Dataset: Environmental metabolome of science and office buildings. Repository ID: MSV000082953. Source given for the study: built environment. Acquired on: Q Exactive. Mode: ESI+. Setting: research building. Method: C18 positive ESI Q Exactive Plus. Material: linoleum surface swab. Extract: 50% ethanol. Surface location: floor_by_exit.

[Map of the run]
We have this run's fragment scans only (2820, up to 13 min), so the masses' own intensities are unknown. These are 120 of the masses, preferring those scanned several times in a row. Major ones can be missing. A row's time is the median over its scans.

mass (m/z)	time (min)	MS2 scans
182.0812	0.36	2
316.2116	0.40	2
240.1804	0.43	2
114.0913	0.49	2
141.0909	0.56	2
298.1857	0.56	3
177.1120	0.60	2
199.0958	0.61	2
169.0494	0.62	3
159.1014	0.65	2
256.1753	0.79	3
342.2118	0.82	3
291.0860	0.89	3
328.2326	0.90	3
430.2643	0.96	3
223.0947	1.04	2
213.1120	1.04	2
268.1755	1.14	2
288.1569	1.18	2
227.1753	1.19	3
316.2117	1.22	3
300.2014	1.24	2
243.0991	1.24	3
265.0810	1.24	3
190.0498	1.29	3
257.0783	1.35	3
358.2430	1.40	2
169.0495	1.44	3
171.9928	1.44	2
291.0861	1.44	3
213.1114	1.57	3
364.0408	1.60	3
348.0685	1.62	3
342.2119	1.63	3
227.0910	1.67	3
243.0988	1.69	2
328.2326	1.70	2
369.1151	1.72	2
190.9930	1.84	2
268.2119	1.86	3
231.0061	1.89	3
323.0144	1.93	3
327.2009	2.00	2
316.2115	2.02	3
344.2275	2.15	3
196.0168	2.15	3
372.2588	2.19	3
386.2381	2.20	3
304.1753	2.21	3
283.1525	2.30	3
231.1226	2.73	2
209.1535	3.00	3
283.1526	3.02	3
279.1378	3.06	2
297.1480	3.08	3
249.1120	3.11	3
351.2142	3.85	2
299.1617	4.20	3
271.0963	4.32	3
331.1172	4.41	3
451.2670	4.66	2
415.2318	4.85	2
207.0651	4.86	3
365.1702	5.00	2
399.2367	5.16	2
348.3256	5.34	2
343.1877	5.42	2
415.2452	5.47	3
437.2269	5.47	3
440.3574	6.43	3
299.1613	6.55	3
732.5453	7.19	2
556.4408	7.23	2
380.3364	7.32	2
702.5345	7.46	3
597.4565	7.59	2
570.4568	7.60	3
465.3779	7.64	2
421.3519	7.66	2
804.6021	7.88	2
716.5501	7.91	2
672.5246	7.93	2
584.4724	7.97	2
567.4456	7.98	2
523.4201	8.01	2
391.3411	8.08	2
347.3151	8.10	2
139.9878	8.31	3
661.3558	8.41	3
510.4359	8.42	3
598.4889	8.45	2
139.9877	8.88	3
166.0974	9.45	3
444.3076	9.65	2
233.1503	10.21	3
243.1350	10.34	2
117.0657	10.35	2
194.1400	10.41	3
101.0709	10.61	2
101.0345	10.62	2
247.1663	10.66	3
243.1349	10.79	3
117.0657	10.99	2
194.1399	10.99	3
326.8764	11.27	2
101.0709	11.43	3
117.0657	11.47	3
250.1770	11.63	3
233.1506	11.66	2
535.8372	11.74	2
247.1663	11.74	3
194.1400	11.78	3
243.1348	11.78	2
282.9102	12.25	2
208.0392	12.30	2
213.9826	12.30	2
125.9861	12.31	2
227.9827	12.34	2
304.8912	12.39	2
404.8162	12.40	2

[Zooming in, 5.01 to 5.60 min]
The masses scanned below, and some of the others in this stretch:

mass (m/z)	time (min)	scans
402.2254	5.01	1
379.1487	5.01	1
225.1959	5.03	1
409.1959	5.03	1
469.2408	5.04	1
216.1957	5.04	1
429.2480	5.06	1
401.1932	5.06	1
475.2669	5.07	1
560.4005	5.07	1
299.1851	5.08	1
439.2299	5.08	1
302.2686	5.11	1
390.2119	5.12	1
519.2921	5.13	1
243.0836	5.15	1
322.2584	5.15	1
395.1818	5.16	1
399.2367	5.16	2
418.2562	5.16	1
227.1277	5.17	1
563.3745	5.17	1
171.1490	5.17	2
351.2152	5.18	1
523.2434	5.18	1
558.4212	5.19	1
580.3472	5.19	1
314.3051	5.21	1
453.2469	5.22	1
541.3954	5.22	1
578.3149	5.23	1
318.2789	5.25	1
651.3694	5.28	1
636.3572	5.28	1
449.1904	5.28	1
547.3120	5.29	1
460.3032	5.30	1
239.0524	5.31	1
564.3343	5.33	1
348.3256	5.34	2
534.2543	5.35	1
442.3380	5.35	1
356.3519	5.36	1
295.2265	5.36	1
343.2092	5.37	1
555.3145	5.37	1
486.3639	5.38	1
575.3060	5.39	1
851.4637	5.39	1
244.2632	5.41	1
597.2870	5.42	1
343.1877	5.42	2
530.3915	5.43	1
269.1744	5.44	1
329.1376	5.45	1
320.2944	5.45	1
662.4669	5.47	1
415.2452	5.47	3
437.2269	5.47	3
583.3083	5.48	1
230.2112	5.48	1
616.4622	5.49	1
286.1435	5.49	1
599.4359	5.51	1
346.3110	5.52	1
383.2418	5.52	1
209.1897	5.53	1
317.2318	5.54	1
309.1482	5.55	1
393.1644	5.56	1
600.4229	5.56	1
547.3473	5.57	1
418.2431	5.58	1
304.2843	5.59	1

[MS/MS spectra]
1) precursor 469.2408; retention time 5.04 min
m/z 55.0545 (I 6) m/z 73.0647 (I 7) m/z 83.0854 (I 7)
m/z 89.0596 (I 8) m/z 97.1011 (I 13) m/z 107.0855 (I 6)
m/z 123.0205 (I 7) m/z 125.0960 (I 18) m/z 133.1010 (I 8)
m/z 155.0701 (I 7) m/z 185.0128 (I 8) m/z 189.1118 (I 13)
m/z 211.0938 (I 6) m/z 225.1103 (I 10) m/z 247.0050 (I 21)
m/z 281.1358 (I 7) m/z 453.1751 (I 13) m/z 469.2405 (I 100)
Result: Ion formula probably C22H38NaO9+.
Peak assignments: 55.0545 = C4H7+; 73.0647 = C4H9O+; 83.0854 = C6H11+; 89.0596 = C4H9O2+; 97.1011 = C7H13+; 107.0855 = C8H11+; 125.0960 = C8H13O+; 133.1010 = C10H13+; 155.0701 = C8H11O3+; 189.1118 = C9H17O4+; 211.0938 = C9H16NaO4+; 225.1103 = C10H18NaO4+; 247.0050 = C6H8NaO9+; 281.1358 = C13H22NaO5+; 469.2405 = C22H38NaO9+ (precursor)

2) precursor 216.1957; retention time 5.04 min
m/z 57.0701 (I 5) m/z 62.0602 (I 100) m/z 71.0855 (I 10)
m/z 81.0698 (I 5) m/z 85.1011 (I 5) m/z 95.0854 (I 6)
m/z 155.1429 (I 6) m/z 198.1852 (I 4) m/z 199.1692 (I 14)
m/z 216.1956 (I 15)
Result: Tentatively NAE 10:0, CCCCCCCCCC(=O)NCCO (C12H25NO2, [M+H]+).
Peak assignments: 57.0701 = C4H9+; 62.0602 = C2H8NO+; 71.0855 = C5H11+; 81.0698 = C6H9+; 85.1011 = C6H13+; 95.0854 = C7H11+; 155.1429 = C10H19O+ (C2H7NO lost); 198.1852 = C12H24NO+ (H2O lost); 199.1692 = C12H23O2+ (NH3 lost); 216.1956 = C12H26NO2+ (precursor)
Possible structures for C12H25NO2 [M+H]+ (probability): NAE 10:0, CCCCCCCCCC(=O)NCCO (67%); 1-(2-hydroxyethylamino)dec-1-en-2-ol, CCCCCCCCC(O)=CNCCO (3%); something else (30%)

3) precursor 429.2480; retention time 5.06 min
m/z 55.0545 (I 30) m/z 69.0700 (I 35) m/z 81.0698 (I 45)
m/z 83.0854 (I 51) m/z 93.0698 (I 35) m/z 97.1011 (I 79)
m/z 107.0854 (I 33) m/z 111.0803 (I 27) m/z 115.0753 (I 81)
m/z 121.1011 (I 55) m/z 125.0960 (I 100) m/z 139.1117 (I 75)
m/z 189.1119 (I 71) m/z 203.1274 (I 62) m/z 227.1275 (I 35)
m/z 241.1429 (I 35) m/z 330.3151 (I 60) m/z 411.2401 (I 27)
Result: Small ions: 139.1117 C9H15O+, 125.0960 C8H13O+, 121.1011 C9H13+, 115.0753 C6H11O2+, 111.0803 C7H11O+, 107.0854 C8H11+, 97.1011 C7H13+, 93.0698 C7H9+, 83.0854 C6H11+, 81.0698 C6H9+, 69.0700 C5H9+, 55.0545 C4H7+. Formula: undetermined. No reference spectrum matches.

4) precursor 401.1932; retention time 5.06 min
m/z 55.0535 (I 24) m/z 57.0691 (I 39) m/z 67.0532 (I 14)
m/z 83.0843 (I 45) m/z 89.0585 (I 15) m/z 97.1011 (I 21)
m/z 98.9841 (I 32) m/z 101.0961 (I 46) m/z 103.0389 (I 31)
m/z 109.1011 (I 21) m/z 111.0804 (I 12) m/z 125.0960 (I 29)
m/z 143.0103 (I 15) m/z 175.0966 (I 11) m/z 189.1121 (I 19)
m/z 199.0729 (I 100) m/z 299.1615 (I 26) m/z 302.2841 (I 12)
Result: Small ions: 125.0960 C8H13O+, 111.0804 C7H11O+, 109.1011 C8H13+, 103.0389 C4H7O3+, 101.0961 C6H13O+, 97.1011 C7H13+, 55.0535 C4H7+. Formula: undetermined. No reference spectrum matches.

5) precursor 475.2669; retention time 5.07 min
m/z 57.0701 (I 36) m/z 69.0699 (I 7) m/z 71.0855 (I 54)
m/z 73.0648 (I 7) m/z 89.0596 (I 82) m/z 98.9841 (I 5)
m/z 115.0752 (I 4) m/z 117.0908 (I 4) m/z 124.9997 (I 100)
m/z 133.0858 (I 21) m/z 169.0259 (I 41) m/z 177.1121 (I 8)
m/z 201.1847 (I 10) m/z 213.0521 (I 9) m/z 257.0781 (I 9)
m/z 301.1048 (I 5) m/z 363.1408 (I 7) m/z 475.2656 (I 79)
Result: Likely formula C20H43O10P ([M+H]+, ion C20H44O10P+). This scan alone may not settle the call.
Peak assignments: 57.0701 = C4H9+; 69.0699 = C5H9+; 71.0855 = C5H11+; 73.0648 = C4H9O+; 89.0596 = C4H9O2+; 98.9841 = H4O4P+; 115.0752 = C6H11O2+; 117.0908 = C6H13O2+; 124.9997 = C2H6O4P+; 133.0858 = C6H13O3+; 169.0259 = C4H10O5P+; 177.1121 = C8H17O4+; 201.1847 = C12H25O2+; 213.0521 = C6H14O6P+; 257.0781 = C8H18O7P+; 301.1048 = C10H22O8P+; 363.1408 = C12H28O10P+; 475.2656 = C20H44O10P+ (precursor)

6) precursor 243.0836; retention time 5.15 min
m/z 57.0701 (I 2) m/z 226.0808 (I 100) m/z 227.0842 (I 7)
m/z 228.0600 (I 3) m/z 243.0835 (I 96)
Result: Ranked ion formulas (unconfirmed): C15H15OS+, score 0.34; C9H16NaO6+, score 0.09. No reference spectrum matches.

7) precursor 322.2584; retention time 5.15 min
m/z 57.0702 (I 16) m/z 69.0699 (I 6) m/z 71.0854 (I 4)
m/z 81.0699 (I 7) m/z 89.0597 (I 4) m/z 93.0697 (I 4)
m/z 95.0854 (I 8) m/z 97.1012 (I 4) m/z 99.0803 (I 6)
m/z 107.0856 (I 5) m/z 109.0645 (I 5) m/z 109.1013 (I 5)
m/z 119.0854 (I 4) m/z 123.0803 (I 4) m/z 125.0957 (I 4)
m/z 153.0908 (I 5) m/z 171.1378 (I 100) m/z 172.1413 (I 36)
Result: Ion formula probably C16H36NO5+. This spectrum alone may not be enough to confirm it.
Peak assignments: 57.0702 = C4H9+; 69.0699 = C5H9+; 71.0854 = C5H11+; 81.0699 = C6H9+; 89.0597 = C4H9O2+; 93.0697 = C7H9+; 95.0854 = C7H11+; 99.0803 = C6H11O+; 107.0856 = C8H11+; 109.0645 = C7H9O+; 109.1013 = C8H13+; 119.0854 = C9H11+; 123.0803 = C8H11O+; 125.0957 = C8H13O+; 153.0908 = C9H13O2+; 171.1378 = C10H19O2+

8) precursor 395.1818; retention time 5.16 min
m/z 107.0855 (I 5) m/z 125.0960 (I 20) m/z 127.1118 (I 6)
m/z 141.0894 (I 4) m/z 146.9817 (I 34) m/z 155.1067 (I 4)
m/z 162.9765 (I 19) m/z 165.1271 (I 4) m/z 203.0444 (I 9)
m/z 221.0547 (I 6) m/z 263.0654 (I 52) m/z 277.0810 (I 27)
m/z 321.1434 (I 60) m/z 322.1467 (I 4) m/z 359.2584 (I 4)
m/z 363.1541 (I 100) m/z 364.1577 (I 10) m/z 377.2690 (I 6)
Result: Small ions: 127.1118 C8H15O+, 125.0960 C8H13O+. Formula: undetermined. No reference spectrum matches.

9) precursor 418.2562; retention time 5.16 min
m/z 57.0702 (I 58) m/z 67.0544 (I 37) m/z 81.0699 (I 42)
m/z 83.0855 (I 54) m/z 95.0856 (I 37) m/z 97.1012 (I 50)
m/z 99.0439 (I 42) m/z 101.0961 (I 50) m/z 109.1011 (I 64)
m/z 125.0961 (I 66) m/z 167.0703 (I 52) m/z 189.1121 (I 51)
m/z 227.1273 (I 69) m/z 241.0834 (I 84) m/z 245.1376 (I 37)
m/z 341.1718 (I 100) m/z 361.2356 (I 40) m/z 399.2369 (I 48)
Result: Small ions: 167.0703 C9H11O3+, 125.0961 C8H13O+, 109.1011 C8H13+, 101.0961 C6H13O+, 99.0439 C5H7O2+, 97.1012 C7H13+, 95.0856 C7H11+, 83.0855 C6H11+, 81.0699 C6H9+, 67.0544 C5H7+, 57.0702 C4H9+. Ranked ion formulas (unconfirmed): C22H37NNaO5+, score 0.22. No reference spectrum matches.

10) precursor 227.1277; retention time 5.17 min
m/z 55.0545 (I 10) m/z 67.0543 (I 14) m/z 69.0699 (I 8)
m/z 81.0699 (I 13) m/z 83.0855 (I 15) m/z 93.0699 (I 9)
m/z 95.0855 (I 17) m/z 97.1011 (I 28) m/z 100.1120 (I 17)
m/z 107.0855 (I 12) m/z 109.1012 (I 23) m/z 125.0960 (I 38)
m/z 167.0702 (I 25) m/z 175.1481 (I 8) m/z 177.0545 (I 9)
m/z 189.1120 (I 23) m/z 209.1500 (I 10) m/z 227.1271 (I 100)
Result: The ion is C12H19O4+.
Peak assignments: 55.0545 = C4H7+; 67.0543 = C5H7+; 69.0699 = C5H9+; 81.0699 = C6H9+; 83.0855 = C6H11+; 93.0699 = C7H9+; 95.0855 = C7H11+; 97.1011 = C7H13+; 107.0855 = C8H11+; 109.1012 = C8H13+; 125.0960 = C8H13O+; 167.0702 = C9H11O3+ (C3H8O lost); 189.1120 = C9H17O4+ (C3H2 lost); 227.1271 = C12H19O4+ (precursor)

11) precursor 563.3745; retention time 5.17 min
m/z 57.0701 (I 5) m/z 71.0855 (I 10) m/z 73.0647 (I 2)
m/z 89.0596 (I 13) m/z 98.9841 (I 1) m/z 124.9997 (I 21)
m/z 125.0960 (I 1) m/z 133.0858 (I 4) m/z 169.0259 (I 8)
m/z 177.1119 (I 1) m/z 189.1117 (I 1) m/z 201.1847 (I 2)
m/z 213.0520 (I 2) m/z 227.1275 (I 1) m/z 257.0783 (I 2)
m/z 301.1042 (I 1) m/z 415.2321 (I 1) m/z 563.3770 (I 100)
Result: Likely PPG (9), CC(O)COC(C)COC(C)COC(C)COC(C)COC(C)COC(C)COC(C)COC(C)CO (C27H56O10, [M+Na]+). This ion alone may not settle the call.
Peak assignments: 57.0701 = C4H9+; 71.0855 = C5H11+; 73.0647 = C4H9O+; 89.0596 = C4H9O2+ from *COC(C)CO; 125.0960 = C8H13O+; 133.0858 = C6H13O3+; 177.1119 = C8H17O4+; 189.1117 = C9H17O4+; 201.1847 = C12H25O2+; 227.1275 = C12H19O4+; 563.3770 = C27H56NaO10+ (precursor)

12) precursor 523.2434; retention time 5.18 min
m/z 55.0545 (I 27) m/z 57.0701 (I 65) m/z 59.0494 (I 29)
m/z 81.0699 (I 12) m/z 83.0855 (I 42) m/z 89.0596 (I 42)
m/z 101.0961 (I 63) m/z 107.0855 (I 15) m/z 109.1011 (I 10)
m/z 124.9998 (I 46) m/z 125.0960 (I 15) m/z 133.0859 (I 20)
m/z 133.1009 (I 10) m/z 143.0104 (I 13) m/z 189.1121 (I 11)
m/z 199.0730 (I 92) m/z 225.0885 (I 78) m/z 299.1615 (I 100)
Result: Small ions: 133.1009 C10H13+, 133.0859 C6H13O3+, 125.0960 C8H13O+, 109.1011 C8H13+, 107.0855 C8H11+, 101.0961 C6H13O+, 89.0596 C4H9O2+, 83.0855 C6H11+, 81.0699 C6H9+, 59.0494 C3H7O+, 57.0701 C4H9+, 55.0545 C4H7+. Commonly read as 133.0859 (polyethylene glycol unit), 89.0596 (polyethylene glycol unit), though other structures fit. Formula: undetermined. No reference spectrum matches.

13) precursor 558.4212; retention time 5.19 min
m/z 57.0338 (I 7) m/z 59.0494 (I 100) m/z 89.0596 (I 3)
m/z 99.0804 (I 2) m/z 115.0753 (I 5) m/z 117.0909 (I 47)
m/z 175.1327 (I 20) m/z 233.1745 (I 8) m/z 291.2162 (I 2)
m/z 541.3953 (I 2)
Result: Elutes with scan 11, and together they fit one molecule, C27H56O10, as [M+Na]+ there and [M+NH4]+ here. PPG (9), CC(O)COC(C)COC(C)COC(C)COC(C)COC(C)COC(C)COC(C)COC(C)CO; C27H56O10, [M+NH4]+. No standard was run.
Peak assignments: 57.0338 = C3H5O+; 59.0494 = C3H7O+; 115.0753 = C6H11O2+; 117.0909 = C6H13O2+; 175.1327 = C9H19O3+; 233.1745 = C12H25O4+
Possible structures for C27H56O10 [M+NH4]+ (probability): PPG (9), CC(O)COC(C)COC(C)COC(C)COC(C)COC(C)COC(C)COC(C)COC(C)CO (96%); something else (4%)

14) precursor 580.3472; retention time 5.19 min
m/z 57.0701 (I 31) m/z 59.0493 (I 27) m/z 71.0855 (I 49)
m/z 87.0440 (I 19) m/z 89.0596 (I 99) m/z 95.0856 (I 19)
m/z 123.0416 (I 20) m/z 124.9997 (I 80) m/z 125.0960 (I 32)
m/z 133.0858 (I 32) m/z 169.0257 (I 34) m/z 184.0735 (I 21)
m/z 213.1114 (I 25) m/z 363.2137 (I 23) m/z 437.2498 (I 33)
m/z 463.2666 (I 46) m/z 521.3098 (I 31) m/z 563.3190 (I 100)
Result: Mass differences fit NH3 to 563.3190. Small ions: 133.0858 C6H13O3+, 125.0960 C8H13O+, 95.0856 C7H11+, 89.0596 C4H9O2+, 87.0440 C4H7O2+, 71.0855 C5H11+, 59.0493 C3H7O+, 57.0701 C4H9+. Commonly read as 133.0858 (polyethylene glycol unit), 89.0596 (polyethylene glycol unit), though other structures fit. Ranked ion formulas (unconfirmed): C29H51NNaO9+, score 0.14. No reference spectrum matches.

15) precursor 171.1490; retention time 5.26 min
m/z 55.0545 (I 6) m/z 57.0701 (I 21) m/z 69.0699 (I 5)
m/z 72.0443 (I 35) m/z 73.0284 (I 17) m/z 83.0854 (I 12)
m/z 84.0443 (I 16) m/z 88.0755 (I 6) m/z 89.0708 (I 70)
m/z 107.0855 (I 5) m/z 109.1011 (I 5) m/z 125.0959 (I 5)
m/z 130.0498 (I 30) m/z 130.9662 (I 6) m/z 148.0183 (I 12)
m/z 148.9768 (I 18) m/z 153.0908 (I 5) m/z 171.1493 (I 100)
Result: Likely formula C9H18N2O ([M+H]+, ion C9H19N2O+).
Peak assignments: 55.0545 = C4H7+; 57.0701 = C4H9+; 69.0699 = C5H9+; 72.0443 = C3H6NO+ (C6H13N lost); 83.0854 = C6H11+ (C3H8N2O lost); 84.0443 = C4H6NO+ (C5H13N lost); 88.0755 = C4H10NO+ (C5H9N lost); 89.0708 = C3H9N2O+ (C6H10 lost); 107.0855 = C8H11+; 109.1011 = C8H13+ (CH6N2O lost); 125.0959 = C8H13O+ (CH6N2 lost); 171.1493 = C9H19N2O+ (precursor)
Possible structures for C9H18N2O [M+H]+ (probability): 3-Cyclohexyl-1,1-dimethylurea, CN(C)C(=O)NC1CCCCC1 (15%); something else (85%)

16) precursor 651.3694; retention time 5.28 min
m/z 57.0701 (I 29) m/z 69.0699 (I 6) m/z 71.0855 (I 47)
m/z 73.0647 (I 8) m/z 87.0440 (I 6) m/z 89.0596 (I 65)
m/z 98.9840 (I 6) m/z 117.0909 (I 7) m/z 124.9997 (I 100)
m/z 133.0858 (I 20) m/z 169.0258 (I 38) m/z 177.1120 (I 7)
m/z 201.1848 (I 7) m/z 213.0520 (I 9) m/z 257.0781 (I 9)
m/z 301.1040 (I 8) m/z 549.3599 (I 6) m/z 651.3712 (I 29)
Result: Small ions: 133.0858 C6H13O3+, 117.0909 C6H13O2+, 89.0596 C4H9O2+, 87.0440 C4H7O2+, 73.0647 C4H9O+, 71.0855 C5H11+, 69.0699 C5H9+, 57.0701 C4H9+. Commonly read as 133.0858 (polyethylene glycol unit), 89.0596 (polyethylene glycol unit), though other structures fit. Ranked ion formulas (unconfirmed): C33H56NaO11+, score 0.15. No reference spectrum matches.

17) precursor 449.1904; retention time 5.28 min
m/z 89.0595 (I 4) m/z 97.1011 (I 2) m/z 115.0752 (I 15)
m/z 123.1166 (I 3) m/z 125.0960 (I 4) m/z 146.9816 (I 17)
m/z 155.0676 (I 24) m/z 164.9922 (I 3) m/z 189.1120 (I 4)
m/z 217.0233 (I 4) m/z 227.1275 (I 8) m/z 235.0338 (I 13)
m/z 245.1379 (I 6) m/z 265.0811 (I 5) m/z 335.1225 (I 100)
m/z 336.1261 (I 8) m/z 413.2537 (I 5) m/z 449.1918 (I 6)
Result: Small ions: 115.0752 C6H11O2+. Ranked ion formulas (unconfirmed): C18H35NaO9P+, score 0.18. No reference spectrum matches.

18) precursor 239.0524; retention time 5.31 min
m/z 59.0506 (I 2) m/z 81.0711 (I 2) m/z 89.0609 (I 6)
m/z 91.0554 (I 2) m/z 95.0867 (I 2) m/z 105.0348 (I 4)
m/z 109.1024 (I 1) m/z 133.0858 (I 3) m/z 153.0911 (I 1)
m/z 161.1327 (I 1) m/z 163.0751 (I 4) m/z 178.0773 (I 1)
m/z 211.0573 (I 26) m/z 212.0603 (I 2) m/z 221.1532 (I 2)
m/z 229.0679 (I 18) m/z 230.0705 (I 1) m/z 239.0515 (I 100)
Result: Ion formula probably C9H12NaO6+.

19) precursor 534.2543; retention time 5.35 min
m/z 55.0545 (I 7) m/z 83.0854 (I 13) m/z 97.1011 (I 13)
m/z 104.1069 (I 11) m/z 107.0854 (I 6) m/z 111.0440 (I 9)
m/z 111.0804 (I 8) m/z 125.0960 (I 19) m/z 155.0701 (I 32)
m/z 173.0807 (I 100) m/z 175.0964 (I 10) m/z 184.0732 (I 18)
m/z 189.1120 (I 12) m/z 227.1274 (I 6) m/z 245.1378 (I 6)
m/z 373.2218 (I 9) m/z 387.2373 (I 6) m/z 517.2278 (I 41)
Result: The ion is C24H40NO12+. This scan alone may not settle the call.
Peak assignments: 55.0545 = C4H7+; 83.0854 = C6H11+; 97.1011 = C7H13+; 107.0854 = C8H11+; 111.0440 = C6H7O2+; 111.0804 = C7H11O+; 125.0960 = C8H13O+; 155.0701 = C8H11O3+; 173.0807 = C8H13O4+; 175.0964 = C8H15O4+; 189.1120 = C9H17O4+; 227.1274 = C12H19O4+; 245.1378 = C12H21O5+; 373.2218 = C19H33O7+; 387.2373 = C20H35O7+; 517.2278 = C24H37O12+ (NH3 lost)

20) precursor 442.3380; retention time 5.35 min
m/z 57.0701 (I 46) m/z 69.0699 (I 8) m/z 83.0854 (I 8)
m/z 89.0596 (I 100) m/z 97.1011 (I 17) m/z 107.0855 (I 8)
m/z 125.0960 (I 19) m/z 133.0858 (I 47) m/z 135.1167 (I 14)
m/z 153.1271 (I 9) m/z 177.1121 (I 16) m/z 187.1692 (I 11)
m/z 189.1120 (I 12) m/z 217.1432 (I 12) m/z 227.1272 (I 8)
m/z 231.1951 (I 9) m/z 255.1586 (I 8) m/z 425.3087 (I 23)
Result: Small ions: 153.1271 C10H17O+, 135.1167 C10H15+, 133.0858 C6H13O3+, 125.0960 C8H13O+, 107.0855 C8H11+, 97.1011 C7H13+, 89.0596 C4H9O2+, 83.0854 C6H11+, 69.0699 C5H9+, 57.0701 C4H9+. Commonly read as 133.0858 (polyethylene glycol unit), 89.0596 (polyethylene glycol unit), though other structures fit. Formula: undetermined. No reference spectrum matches.

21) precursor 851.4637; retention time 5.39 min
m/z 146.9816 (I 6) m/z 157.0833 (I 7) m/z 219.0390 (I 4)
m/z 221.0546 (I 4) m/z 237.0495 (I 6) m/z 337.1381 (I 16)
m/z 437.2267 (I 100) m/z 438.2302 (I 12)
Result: Likely formula C18H39O8P ([2M+Na]+, ion C36H78NaO16P2+). This ion alone may not settle the call.
Peak assignments: 157.0833 = C6H14NaO3+; 237.0495 = C6H15NaO6P+; 337.1381 = C12H27NaO7P+

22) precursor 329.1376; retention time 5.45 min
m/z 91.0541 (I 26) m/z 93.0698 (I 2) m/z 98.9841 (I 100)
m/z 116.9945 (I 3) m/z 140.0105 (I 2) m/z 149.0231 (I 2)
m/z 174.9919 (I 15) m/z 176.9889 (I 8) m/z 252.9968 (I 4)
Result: Ion formula probably C19H21O5+. Much of the strong signal is not assigned to this ion.

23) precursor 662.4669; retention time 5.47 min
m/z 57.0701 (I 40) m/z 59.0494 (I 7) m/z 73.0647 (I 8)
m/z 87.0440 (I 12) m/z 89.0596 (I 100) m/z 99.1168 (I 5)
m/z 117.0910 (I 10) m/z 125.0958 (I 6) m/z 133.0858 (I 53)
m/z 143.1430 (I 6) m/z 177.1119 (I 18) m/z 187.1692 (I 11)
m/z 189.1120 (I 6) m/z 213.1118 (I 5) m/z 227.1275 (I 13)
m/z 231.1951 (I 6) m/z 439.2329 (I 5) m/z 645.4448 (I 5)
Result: Tentatively CCCCCCCOCCOCCOCCOCCOCCOCCOCCOCCOCCOCCOCCOCCO (C31H64O13, [M+NH4]+). This scan alone may not settle the call.
Peak assignments: 57.0701 = C4H9+; 59.0494 = C3H7O+; 73.0647 = C4H9O+; 87.0440 = C4H7O2+; 89.0596 = C4H9O2+; 99.1168 = C7H15+; 117.0910 = C6H13O2+; 125.0958 = C8H13O+; 133.0858 = C6H13O3+; 143.1430 = C9H19O+; 177.1119 = C8H17O4+; 187.1692 = C11H23O2+; 189.1120 = C9H17O4+; 213.1118 = C11H17O4+; 227.1275 = C12H19O4+; 231.1951 = C13H27O3+
Possible structures for C31H64O13 [M+NH4]+ (probability): CCCCCCCOCCOCCOCCOCCOCCOCCOCCOCCOCCOCCOCCOCCO (54%); something else (46%)

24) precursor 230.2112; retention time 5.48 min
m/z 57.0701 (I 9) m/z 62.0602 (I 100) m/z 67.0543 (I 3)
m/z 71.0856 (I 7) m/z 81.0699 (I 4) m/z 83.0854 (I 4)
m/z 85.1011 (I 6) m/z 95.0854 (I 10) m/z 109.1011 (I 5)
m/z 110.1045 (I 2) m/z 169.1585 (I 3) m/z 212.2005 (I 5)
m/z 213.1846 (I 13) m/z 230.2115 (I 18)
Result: [M+H]+ of C13H27NO2; a weak lead is N-(2-hydroxyethyl)undecanamide, CCCCCCCCCCC(=O)NCCO or something close to it.
Peak assignments: 57.0701 = C4H9+; 62.0602 = C2H8NO+; 71.0856 = C5H11+; 81.0699 = C6H9+; 85.1011 = C6H13+; 95.0854 = C7H11+; 109.1011 = C8H13+; 212.2005 = C13H26NO+ (H2O lost); 213.1846 = C13H25O2+ (NH3 lost); 230.2115 = C13H28NO2+ (precursor)

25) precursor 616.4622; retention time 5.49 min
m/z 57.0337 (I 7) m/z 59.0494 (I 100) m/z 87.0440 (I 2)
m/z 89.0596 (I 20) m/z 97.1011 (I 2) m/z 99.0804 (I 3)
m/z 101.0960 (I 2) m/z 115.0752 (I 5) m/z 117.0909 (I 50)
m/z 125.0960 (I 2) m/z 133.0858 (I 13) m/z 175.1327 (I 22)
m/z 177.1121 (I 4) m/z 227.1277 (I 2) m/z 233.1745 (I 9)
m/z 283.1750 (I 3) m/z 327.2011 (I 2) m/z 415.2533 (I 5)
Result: Likely PPG (10), CC(O)COC(C)COC(C)COC(C)COC(C)COC(C)COC(C)COC(C)COC(C)COC(C)CO (C30H62O11, [M+NH4]+). Likely class: Organooxygen compounds.
Peak assignments: 57.0337 = C3H5O+; 59.0494 = C3H7O+; 89.0596 = C4H9O2+ from *COC(C)CO; 115.0752 = C6H11O2+; 117.0909 = C6H13O2+; 133.0858 = C6H13O3+; 175.1327 = C9H19O3+; 177.1121 = C8H17O4+; 233.1745 = C12H25O4+; 415.2533 = C18H39O10+
Possible structures for C30H62O11 [M+NH4]+ (probability): PPG (10), CC(O)COC(C)COC(C)COC(C)COC(C)COC(C)COC(C)COC(C)COC(C)COC(C)CO (79%); CC(O)COC(C)COC(C)COC(C)COC(C)COCC(C)OCC(C)OCC(C)OCC(C)OCC(C)O (6%); something else (15%)

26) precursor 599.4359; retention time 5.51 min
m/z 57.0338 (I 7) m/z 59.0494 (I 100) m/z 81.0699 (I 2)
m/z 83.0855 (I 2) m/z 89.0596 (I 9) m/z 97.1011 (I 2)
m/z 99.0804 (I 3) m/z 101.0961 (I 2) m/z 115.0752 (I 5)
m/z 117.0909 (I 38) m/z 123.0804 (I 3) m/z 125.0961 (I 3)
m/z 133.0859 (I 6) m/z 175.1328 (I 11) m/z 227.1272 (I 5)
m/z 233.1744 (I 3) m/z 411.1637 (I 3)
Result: Appears at about the same time as scan 25, and the two masses fit one molecule, C30H62O11, as [M+NH4]+ there and [M+H]+ here. Tentative: PPG (10) (C30H62O11, [M+H]+), CC(O)COC(C)COC(C)COC(C)COC(C)COC(C)COC(C)COC(C)COC(C)COC(C)CO, or a close isomer.
Peak assignments: 57.0338 = C3H5O+; 59.0494 = C3H7O+; 99.0804 = C6H11O+; 101.0961 = C6H13O+; 115.0752 = C6H11O2+; 117.0909 = C6H13O2+; 175.1328 = C9H19O3+; 233.1744 = C12H25O4+

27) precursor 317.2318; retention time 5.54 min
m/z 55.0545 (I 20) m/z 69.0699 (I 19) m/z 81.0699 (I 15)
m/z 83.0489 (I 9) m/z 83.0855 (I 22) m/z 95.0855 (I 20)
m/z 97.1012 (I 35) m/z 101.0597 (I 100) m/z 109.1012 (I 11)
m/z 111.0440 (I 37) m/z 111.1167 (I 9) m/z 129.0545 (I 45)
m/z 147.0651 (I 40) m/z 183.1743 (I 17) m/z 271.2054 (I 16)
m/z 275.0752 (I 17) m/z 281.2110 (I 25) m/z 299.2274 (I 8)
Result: Likely formula C17H32O5 ([M+H]+, ion C17H33O5+).
Peak assignments: 55.0545 = C4H7+; 69.0699 = C5H9+; 81.0699 = C6H9+; 83.0489 = C5H7O+; 83.0855 = C6H11+; 95.0855 = C7H11+; 97.1012 = C7H13+; 101.0597 = C5H9O2+; 109.1012 = C8H13+; 111.0440 = C6H7O2+; 111.1167 = C8H15+; 129.0545 = C6H9O3+; 147.0651 = C6H11O4+; 183.1743 = C12H23O+; 281.2110 = C17H29O3+ (2 H2O lost)

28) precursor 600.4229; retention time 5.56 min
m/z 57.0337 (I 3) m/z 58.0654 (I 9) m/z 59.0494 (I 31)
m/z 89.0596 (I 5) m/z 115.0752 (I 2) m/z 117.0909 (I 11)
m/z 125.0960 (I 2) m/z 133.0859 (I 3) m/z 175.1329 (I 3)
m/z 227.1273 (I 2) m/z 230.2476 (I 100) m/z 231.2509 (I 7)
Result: Small ions: 117.0909 C6H13O2+, 89.0596 C4H9O2+, 59.0494 C3H7O+, 58.0654 C3H8N+. Ranked ion formulas (unconfirmed): C36H58NO6+, score 0.16. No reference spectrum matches.

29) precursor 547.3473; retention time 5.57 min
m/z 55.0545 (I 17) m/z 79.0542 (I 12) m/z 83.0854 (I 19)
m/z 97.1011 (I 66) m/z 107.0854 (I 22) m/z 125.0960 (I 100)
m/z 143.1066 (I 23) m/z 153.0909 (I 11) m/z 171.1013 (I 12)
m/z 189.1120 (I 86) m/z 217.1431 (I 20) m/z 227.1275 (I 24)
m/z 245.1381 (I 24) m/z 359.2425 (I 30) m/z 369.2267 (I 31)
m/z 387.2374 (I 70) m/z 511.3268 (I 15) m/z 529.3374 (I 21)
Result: Likely formula C28H50O10 ([M+H]+, ion C28H51O10+).
Peak assignments: 55.0545 = C4H7+; 79.0542 = C6H7+; 83.0854 = C6H11+; 97.1011 = C7H13+; 107.0854 = C8H11+; 125.0960 = C8H13O+; 143.1066 = C8H15O2+; 153.0909 = C9H13O2+; 171.1013 = C9H15O3+; 189.1120 = C9H17O4+; 217.1431 = C11H21O4+; 227.1275 = C12H19O4+; 245.1381 = C12H21O5+; 359.2425 = C19H35O6+; 369.2267 = C20H33O6+; 387.2374 = C20H35O7+; 511.3268 = C28H47O8+ (2 H2O lost); 529.3374 = C28H49O9+ (H2O lost)

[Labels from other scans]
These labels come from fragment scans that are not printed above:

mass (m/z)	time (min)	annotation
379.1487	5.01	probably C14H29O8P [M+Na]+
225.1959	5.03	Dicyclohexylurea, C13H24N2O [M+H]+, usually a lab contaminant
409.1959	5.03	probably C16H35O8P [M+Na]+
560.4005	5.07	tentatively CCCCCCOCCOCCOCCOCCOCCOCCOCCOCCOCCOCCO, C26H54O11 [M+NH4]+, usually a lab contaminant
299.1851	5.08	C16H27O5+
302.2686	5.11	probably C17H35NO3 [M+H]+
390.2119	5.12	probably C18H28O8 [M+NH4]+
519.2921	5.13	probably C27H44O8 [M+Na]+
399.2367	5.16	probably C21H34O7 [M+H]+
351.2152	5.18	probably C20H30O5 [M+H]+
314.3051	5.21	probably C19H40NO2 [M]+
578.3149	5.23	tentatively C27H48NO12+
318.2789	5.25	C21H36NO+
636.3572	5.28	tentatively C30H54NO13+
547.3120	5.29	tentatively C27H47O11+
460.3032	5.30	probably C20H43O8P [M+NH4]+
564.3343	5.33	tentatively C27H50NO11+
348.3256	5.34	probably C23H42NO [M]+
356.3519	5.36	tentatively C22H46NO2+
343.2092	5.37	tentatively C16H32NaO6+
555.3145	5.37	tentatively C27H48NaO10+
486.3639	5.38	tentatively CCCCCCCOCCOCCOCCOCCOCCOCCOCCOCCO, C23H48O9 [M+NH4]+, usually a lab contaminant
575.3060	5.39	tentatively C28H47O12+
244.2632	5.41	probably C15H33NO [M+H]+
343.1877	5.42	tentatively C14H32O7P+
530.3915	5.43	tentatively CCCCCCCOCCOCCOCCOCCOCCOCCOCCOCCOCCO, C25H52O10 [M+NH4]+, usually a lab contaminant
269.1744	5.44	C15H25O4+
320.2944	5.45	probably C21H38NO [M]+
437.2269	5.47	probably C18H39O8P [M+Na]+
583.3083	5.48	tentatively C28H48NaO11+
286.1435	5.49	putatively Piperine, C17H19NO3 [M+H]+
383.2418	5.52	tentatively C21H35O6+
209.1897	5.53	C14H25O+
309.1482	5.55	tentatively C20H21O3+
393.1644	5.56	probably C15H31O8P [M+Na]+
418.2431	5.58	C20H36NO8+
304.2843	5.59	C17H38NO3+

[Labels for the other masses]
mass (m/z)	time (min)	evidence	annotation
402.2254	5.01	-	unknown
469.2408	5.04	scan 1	tentatively C22H38NaO9+
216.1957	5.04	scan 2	tentatively NAE 10:0, C12H25NO2 [M+H]+
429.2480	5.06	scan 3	unknown
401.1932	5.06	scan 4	unknown
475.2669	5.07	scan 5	probably C20H43O10P [M+H]+
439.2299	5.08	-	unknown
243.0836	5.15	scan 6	unknown
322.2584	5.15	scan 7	tentatively C16H36NO5+
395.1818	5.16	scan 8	unknown
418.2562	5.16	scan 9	unknown
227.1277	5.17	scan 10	C12H19O4+
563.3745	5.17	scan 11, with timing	probably [M+Na]+ of the molecule that gives 558.4212 (PPG (9)), usually a lab contaminant
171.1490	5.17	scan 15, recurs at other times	probably C9H18N2O [M+H]+ (perhaps background, or a peak's tail)
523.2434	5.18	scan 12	unknown
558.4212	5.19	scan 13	PPG (9), C27H56O10 [M+NH4]+, usually a lab contaminant
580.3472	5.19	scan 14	unknown
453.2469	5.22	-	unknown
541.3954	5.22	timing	probably [M+H]+ of the molecule that gives 558.4212 (PPG (9)), usually a lab contaminant
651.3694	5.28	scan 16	unknown
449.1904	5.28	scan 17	unknown
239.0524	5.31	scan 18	tentatively C9H12NaO6+
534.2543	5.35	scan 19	probably C24H40NO12+
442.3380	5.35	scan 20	unknown
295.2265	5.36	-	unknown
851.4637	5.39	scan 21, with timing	probably [2M+Na]+ of the molecule that gives 437.2269 (C18H39O8P)
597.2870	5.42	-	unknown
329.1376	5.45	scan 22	tentatively C19H21O5+ (the spectrum may be mixed)
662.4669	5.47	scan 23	tentatively CCCCCCCOCCOCCOCCOCCOCCOCCOCCOCCOCCOCCOCCOCCO, C31H64O13 [M+NH4]+, usually a lab contaminant
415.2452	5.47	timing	probably [M+H]+ of the molecule that gives 437.2269 (C18H39O8P)
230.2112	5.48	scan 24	tentatively N-(2-hydroxyethyl)undecanamide or an isomer, C13H27NO2 [M+H]+
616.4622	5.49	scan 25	likely PPG (10), C30H62O11 [M+NH4]+, usually a lab contaminant
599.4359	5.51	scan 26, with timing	probably [M+H]+ of the molecule that gives 616.4622 (likely PPG (10)), usually a lab contaminant
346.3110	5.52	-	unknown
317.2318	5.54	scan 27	probably C17H32O5 [M+H]+
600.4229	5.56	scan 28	unknown
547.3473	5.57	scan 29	probably C28H50O10 [M+H]+

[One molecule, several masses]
- At 5.19 min, 3 masses probably come from one molecule, PPG (9) (C27H56O10), usually a lab contaminant: 558.4212 [M+NH4]+, 541.3954 [M+H]+ and 563.3745 [M+Na]+.
- At 5.47 min, 3 masses probably come from one molecule, C18H39O8P: 437.2269 [M+Na]+, 415.2452 [M+H]+ and 851.4637 [2M+Na]+.
- At 5.49 min, 2 masses probably come from one molecule, likely PPG (10) (C30H62O11), usually a lab contaminant: 616.4622 [M+NH4]+ and 599.4359 [M+H]+.